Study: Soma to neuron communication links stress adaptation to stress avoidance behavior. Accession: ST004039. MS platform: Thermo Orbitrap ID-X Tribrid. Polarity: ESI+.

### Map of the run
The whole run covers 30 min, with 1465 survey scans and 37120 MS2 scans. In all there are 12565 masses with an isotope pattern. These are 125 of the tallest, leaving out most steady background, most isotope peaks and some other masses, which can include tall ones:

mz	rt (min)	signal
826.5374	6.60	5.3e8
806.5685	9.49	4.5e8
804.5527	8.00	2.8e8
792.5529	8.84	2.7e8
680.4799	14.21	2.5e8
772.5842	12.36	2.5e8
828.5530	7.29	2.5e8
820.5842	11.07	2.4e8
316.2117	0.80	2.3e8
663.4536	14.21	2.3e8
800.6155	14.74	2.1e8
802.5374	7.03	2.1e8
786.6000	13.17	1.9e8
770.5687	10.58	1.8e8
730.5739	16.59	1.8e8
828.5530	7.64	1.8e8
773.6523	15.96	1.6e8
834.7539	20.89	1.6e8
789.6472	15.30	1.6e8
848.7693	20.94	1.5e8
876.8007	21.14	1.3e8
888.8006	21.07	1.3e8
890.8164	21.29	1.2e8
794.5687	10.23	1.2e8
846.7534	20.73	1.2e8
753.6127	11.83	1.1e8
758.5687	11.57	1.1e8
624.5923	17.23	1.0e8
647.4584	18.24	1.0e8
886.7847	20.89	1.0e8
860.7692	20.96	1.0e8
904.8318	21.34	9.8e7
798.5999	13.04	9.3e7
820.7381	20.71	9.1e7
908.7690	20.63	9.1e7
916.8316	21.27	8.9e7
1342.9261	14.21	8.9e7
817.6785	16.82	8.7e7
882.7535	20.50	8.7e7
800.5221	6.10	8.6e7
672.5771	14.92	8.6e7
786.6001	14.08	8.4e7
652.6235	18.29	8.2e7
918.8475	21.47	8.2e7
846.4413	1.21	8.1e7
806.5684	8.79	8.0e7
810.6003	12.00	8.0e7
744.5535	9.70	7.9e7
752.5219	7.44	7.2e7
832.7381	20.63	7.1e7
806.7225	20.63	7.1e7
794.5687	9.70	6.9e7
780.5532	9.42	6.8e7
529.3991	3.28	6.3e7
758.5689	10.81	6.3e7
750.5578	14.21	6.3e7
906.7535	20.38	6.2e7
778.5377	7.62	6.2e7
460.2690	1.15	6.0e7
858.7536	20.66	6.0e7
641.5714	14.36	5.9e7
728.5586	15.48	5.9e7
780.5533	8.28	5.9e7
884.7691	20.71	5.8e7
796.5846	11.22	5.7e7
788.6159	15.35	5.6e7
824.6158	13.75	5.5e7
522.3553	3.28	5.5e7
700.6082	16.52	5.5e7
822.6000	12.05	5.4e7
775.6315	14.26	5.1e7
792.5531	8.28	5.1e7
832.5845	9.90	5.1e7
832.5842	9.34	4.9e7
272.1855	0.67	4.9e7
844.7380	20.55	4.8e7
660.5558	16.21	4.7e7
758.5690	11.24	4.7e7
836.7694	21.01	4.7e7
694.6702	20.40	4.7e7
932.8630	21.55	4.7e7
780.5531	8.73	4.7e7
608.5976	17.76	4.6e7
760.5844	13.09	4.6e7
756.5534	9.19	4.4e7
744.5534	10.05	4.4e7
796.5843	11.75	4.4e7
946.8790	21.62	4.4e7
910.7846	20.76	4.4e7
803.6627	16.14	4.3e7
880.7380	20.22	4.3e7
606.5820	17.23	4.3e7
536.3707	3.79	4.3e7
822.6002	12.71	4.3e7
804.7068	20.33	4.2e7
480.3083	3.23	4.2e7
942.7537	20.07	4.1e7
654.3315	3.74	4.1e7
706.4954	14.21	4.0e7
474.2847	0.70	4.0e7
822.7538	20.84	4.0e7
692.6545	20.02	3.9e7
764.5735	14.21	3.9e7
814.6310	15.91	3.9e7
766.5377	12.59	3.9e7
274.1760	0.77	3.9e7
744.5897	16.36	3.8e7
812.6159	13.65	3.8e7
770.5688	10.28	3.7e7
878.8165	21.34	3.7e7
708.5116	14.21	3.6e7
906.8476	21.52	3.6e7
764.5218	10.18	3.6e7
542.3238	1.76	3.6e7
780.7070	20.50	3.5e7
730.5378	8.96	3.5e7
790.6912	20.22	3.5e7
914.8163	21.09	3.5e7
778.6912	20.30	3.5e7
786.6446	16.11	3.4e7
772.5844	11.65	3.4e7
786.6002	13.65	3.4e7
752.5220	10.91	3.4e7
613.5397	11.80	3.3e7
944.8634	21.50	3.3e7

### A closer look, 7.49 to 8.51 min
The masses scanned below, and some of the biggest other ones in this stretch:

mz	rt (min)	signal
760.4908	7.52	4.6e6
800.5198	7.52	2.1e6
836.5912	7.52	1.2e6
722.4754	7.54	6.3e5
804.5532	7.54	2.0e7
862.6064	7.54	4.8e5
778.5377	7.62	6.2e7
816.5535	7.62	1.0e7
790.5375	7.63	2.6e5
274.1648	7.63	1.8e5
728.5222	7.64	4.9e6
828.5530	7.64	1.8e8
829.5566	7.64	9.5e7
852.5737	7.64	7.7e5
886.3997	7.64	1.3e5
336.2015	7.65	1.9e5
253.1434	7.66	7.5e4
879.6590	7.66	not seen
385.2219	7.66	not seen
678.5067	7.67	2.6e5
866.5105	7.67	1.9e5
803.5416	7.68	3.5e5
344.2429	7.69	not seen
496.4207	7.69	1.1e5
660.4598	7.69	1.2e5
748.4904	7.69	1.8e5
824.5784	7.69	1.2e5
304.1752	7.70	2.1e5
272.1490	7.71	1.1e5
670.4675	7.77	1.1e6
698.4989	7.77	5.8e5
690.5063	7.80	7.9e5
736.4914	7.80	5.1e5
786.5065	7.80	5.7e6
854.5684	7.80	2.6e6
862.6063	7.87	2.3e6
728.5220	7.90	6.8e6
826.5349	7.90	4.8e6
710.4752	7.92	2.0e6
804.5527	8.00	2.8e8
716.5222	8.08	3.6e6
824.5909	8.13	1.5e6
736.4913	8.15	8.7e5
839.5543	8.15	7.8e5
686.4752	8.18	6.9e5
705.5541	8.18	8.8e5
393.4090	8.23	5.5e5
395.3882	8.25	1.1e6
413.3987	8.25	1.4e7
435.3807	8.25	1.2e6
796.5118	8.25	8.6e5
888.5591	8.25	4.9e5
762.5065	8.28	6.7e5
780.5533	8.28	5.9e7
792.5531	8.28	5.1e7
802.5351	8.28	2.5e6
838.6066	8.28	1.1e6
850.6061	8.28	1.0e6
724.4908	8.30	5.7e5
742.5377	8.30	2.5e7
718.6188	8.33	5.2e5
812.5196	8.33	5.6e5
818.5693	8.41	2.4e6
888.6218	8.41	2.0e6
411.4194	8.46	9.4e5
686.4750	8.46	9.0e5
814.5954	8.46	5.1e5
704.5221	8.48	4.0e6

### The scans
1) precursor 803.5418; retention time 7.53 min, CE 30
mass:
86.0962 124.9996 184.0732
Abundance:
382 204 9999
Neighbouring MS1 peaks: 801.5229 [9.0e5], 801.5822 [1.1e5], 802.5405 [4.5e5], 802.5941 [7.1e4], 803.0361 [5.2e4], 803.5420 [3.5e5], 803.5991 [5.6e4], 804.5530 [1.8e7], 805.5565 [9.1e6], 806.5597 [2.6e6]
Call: Ion formula probably C44H78NNaO8P+. What was isolated is the M+1 isotope of that ion. (p = 0.62)

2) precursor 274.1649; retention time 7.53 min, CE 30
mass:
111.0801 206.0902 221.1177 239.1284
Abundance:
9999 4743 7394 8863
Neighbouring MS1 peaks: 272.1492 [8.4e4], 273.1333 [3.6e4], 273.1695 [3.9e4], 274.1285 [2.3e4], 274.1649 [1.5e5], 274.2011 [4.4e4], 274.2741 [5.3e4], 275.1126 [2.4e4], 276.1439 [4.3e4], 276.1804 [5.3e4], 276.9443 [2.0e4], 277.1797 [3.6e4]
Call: Ion formula probably C13H24NO5+. (p = 0.60).
Peak formulas, by exact mass:
- m/z 111.0801 C7H11O+
- m/z 221.1177 C13H17O3+

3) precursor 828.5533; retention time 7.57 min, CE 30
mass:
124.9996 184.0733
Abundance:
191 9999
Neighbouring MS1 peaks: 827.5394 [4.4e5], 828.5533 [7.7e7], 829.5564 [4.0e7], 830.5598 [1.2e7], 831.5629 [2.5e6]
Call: C48H79NO8P+; most likely C48H78NO8P as [M+H]+. No structure assigned. (p = 0.99). Likely class: Glycerophospholipids.
Peak formulas, by exact mass:
- m/z 184.0733 C5H15NO4P+

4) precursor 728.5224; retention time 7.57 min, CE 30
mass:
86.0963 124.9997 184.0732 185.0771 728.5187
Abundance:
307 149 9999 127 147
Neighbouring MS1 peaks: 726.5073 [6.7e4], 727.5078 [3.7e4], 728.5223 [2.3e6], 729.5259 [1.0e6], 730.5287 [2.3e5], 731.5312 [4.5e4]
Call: [M+H]+ of PC 32:3, C40H74NO8P. (p = 0.97).
Peak formulas, by exact mass:
- m/z 184.0732 C5H15NO4P+
- m/z 728.5187 C40H75NO8P+ (precursor)

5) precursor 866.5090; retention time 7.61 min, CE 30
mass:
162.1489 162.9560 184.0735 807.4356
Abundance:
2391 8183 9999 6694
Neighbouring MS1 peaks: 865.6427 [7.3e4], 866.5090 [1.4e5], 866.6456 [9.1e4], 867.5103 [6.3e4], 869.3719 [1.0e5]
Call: Comes out with scan 3, and together they fit one molecule, C48H78NO8P, as [M+H]+ there and [M+K]+ here. [M+K]+ of PC 40:9, C48H78NO8P. Another ion of the same compound would help confirm this. (p = 0.91).
Peak formulas, by exact mass:
- m/z 162.1489 C8H20NO2+
- m/z 162.9560 C2H5KO4P+
- m/z 807.4356 C45H69KO8P+

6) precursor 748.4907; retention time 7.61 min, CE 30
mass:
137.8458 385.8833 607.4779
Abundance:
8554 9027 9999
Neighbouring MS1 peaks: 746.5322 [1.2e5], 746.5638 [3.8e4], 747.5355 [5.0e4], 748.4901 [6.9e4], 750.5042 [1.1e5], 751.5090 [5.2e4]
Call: Ion formula probably C42H71NO8P+. Much of the strong signal is not assigned to this ion.

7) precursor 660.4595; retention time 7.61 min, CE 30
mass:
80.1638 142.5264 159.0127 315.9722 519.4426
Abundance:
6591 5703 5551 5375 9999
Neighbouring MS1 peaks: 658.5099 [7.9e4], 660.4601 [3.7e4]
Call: The ion is C35H67NO8P+. A better scan would help confirm this. Much of the strong signal is not assigned to this ion.

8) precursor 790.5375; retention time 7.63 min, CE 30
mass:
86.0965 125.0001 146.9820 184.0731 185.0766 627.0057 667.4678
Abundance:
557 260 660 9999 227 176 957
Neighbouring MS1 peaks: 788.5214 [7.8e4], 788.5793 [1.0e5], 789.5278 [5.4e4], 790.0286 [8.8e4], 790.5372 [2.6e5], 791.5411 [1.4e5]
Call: Ion formula probably C45H77NO8P+.
Peak formulas, by exact mass:
- m/z 86.0965 C5H12N+
- m/z 184.0731 C5H15NO4P+
- m/z 667.4678 C38H68O7P+

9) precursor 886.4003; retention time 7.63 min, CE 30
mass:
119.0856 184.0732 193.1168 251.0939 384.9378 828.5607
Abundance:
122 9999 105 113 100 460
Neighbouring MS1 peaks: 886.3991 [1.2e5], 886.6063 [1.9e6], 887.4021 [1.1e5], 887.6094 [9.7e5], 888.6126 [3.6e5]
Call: Ion formula probably C53H62NO7P2+. Another ion of the same compound would help confirm this. (p = 0.68) The spectrum may be mixed.
Peak formulas, by exact mass:
- m/z 184.0732 C5H15NO4P+

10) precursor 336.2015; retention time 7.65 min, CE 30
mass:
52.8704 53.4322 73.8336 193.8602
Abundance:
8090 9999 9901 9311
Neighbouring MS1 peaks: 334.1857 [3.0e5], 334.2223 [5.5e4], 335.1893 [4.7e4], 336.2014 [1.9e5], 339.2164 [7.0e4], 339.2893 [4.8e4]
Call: Ion formula probably C15H30NO7+. Another ion of the same compound would help confirm this. Much of the strong signal is not assigned to this ion.

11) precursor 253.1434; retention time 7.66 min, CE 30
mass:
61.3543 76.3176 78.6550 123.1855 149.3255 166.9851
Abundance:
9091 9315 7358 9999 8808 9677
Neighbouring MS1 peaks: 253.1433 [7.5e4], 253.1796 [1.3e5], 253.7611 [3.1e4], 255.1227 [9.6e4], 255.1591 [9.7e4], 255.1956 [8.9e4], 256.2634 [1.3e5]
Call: Ion formula probably C14H21O4+. A better scan would help confirm this. Much of the strong signal is not assigned to this ion. The spectrum may be mixed.

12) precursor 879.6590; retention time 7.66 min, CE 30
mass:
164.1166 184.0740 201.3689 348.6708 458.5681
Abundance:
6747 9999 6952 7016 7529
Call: Ion formula probably C50H92N2O8P+. Much of the strong signal is not assigned to this ion.

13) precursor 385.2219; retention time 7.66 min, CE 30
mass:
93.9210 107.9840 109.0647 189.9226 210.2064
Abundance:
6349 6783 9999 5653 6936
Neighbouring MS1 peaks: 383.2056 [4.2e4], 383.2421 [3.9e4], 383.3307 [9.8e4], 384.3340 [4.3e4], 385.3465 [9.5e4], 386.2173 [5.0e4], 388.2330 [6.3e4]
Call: Ion formula probably C20H33O7+.

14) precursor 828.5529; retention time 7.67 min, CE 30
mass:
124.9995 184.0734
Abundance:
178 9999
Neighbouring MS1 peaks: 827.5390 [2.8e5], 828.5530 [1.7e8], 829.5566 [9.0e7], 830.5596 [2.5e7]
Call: Comes out with scan 5, and together they fit one molecule, C48H78NO8P, as [M+K]+ there and [M+H]+ here. The ion is then C48H79NO8P+.
Peak formulas, by exact mass:
- m/z 184.0734 C5H15NO4P+

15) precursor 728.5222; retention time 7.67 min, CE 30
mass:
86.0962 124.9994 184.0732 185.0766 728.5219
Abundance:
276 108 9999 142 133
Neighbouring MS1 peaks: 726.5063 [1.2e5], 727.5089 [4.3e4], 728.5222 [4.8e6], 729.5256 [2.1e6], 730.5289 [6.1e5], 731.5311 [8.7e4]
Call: [M+H]+ of PC 32:3, C40H74NO8P. (p = 0.97).
Peak formulas, by exact mass:
- m/z 184.0732 C5H15NO4P+
- m/z 728.5219 C40H75NO8P+ (precursor)

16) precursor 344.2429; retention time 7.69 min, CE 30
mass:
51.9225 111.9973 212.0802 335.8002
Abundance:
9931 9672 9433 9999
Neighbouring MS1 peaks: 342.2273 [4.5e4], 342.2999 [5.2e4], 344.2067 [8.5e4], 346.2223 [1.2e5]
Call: Ion formula probably C18H34NO5+. A better scan would help confirm this. Much of the strong signal is not assigned to this ion.

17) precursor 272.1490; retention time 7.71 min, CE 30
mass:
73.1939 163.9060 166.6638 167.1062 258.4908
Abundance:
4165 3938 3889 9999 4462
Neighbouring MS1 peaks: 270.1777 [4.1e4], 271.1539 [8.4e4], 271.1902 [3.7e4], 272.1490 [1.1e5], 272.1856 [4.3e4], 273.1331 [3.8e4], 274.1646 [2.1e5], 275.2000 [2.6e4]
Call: Ion formula probably C13H22NO5+. A better scan would help confirm this. Much of the strong signal is not assigned to this ion.

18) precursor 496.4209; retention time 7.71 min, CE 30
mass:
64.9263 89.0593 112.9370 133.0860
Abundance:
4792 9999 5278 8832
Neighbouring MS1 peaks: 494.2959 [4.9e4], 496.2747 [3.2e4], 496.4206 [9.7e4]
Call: Ion formula probably C26H58NO7+. (p = 0.56).
Possible structures for C26H54O7 [M+NH4]+ (probability):
- 3,6,9,12,15,18-Hexaoxadotriacontan-1-ol, CCCCCCCCCCCCCCOCCOCCOCCOCCOCCOCCO (24%)
- something else (76%)

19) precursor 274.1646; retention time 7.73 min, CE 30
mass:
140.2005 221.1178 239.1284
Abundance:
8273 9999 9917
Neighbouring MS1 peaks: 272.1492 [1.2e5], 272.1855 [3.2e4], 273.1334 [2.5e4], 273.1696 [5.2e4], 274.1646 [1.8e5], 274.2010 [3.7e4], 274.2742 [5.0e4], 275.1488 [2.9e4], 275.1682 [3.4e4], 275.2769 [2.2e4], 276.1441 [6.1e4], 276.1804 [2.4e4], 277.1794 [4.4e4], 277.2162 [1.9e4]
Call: The ion is C13H24NO5+. A better scan would help confirm this.

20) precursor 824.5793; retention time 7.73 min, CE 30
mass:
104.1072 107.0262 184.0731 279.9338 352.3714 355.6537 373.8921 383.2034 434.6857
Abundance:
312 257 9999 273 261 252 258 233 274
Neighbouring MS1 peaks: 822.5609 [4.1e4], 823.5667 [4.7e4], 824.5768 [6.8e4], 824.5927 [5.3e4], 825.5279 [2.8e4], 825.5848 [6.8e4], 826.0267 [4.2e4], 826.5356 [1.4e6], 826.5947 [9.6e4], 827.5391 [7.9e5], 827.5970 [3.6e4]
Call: Likely the lipid PC 38:5;O (C46H82NO9P, [M+H]+). (p = 0.82).
Peak formulas, by exact mass:
- m/z 184.0731 C5H15NO4P+

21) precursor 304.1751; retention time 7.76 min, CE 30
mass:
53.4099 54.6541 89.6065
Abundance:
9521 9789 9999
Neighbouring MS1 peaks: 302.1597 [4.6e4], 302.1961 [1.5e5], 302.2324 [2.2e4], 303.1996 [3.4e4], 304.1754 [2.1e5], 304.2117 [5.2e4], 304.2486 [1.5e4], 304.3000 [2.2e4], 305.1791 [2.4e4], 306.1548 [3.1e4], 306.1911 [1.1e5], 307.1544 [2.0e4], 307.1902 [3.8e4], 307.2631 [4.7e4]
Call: Ion formula probably C14H26NO6+. Another ion of the same compound would help confirm this. Much of the strong signal is not assigned to this ion.

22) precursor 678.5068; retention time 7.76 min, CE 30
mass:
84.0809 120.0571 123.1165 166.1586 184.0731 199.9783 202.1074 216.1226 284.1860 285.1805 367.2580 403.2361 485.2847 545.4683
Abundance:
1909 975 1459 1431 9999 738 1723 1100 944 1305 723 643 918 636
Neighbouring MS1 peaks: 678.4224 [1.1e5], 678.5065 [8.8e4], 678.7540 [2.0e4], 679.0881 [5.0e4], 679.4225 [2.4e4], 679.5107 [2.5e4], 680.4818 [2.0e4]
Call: Likely the lipid PC 28:0 (C36H72NO8P, [M+H]+). (p = 0.89) The spectrum may be mixed.
Peak formulas, by exact mass:
- m/z 84.0809 C5H10N+
- m/z 123.1165 C9H15+
- m/z 166.1586 C11H20N+
- m/z 184.0731 C5H15NO4P+
- m/z 202.1074 C9H16NO4+
- m/z 216.1226 C10H18NO4+
- m/z 545.4683 C32H66O4P+

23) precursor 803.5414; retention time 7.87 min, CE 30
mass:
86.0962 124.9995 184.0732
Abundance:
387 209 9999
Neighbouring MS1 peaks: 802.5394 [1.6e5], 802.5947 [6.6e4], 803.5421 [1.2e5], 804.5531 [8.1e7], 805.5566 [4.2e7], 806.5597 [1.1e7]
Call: A weak lead: PC 38:7;O, C46H78NO9P, [M+H-H2O]+. What was isolated is the M+1 isotope of that ion. (p = 0.69)

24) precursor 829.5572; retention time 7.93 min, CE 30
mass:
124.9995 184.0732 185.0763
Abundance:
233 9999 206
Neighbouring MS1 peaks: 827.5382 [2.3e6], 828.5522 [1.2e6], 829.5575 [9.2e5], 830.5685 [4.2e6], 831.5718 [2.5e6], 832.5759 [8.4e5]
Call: Likely the lipid PC 40:9 (C48H78NO8P, [M+H]+). What was isolated is the M+1 isotope of that ion. (p = 0.84)

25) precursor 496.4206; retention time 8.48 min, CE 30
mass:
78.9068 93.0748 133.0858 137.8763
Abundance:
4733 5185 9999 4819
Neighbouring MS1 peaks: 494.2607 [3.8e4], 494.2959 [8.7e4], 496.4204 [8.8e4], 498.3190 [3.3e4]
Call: Ion formula probably C26H58NO7+. Much of the strong signal is not assigned to this ion.

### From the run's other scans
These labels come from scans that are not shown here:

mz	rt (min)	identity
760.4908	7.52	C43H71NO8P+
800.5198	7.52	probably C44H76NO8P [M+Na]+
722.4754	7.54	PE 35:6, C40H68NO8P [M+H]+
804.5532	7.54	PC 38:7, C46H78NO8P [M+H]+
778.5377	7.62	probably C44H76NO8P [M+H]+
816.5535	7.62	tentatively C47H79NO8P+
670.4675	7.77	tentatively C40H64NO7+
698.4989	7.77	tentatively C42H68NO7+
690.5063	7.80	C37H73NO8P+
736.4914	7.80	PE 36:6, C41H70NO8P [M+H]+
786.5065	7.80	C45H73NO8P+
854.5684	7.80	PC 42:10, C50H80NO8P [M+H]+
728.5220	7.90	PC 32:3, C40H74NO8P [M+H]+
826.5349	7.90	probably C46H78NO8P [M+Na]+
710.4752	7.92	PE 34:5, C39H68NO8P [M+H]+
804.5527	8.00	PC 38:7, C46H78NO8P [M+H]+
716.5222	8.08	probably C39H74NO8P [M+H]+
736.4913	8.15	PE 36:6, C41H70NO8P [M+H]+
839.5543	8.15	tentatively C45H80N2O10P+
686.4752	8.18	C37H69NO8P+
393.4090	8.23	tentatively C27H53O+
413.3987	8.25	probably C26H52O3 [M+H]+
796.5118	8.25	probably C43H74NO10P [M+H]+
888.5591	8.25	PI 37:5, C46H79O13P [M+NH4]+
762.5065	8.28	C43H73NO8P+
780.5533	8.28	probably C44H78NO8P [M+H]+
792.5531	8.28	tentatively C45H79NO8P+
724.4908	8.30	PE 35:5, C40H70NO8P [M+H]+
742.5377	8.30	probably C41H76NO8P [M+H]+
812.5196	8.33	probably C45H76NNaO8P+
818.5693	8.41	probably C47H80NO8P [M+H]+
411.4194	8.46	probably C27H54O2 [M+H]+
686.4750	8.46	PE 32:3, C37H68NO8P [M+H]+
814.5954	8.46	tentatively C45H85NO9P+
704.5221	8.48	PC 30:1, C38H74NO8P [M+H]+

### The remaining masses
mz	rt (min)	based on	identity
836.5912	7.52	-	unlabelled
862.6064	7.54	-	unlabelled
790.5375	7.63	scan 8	tentatively C45H77NO8P+
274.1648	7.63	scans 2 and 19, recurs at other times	tentatively C13H24NO5+ (perhaps background, or a peak's tail)
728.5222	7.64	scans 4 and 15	PC 32:3, C40H74NO8P [M+H]+
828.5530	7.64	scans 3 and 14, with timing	probably [M+H]+ of the molecule that gives 866.5105 (likely PC 40:9)
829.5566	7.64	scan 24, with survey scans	probably an isotope peak of 828.5530
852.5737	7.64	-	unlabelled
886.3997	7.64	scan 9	tentatively C53H62NO7P2+ (the spectrum may be mixed)
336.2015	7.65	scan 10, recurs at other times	tentatively C15H30NO7+ (the spectrum may be mixed) (perhaps background, or a peak's tail)
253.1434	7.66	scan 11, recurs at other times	tentatively C14H21O4+ (the spectrum may be mixed) (perhaps background, or a peak's tail)
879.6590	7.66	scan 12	tentatively C50H92N2O8P+ (the spectrum may be mixed) (not in the survey scan, so doubtful)
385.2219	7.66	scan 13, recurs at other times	tentatively C20H33O7+ (not in the survey scan, so doubtful) (perhaps background, or a peak's tail)
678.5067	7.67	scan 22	likely PC 28:0, C36H72NO8P [M+H]+ (the spectrum may be mixed)
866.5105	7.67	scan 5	likely PC 40:9, C48H78NO8P [M+K]+
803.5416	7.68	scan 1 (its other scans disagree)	perhaps an isotope peak of C44H78NNaO8P+
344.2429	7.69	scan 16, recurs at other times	tentatively C18H34NO5+ (the spectrum may be mixed) (not in the survey scan, so doubtful) (perhaps background, or a peak's tail)
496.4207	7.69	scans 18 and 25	tentatively C26H58NO7+
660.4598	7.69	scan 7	probably C35H67NO8P+ (the spectrum may be mixed)
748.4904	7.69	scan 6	tentatively C42H71NO8P+ (the spectrum may be mixed)
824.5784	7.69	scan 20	likely PC 38:5;O, C46H82NO9P [M+H]+
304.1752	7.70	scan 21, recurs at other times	tentatively C14H26NO6+ (the spectrum may be mixed) (perhaps background, or a peak's tail)
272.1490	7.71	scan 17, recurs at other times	tentatively C13H22NO5+ (the spectrum may be mixed) (perhaps background, or a peak's tail)
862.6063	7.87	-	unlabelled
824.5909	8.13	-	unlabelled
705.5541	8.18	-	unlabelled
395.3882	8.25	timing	probably [M+H-H2O]+ of the molecule that gives 413.3987 (C26H52O3)
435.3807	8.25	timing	probably [M+Na]+ of the molecule that gives 413.3987 (C26H52O3)
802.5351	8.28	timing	probably [M+Na]+ of the molecule that gives 780.5533 (C44H78NO8P)
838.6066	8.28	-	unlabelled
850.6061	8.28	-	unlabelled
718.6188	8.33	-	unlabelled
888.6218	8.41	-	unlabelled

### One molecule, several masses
- At 7.67 min, 2 masses probably come from one molecule, likely PC 40:9 (C48H78NO8P): 866.5105 [M+K]+ and 828.5530 [M+H]+.
- At 8.25 min, 3 masses probably come from one molecule, C26H52O3: 413.3987 [M+H]+, 435.3807 [M+Na]+ and 395.3882 [M+H-H2O]+.
- At 8.28 min, 2 masses probably come from one molecule, C44H78NO8P: 780.5533 [M+H]+ and 802.5351 [M+Na]+.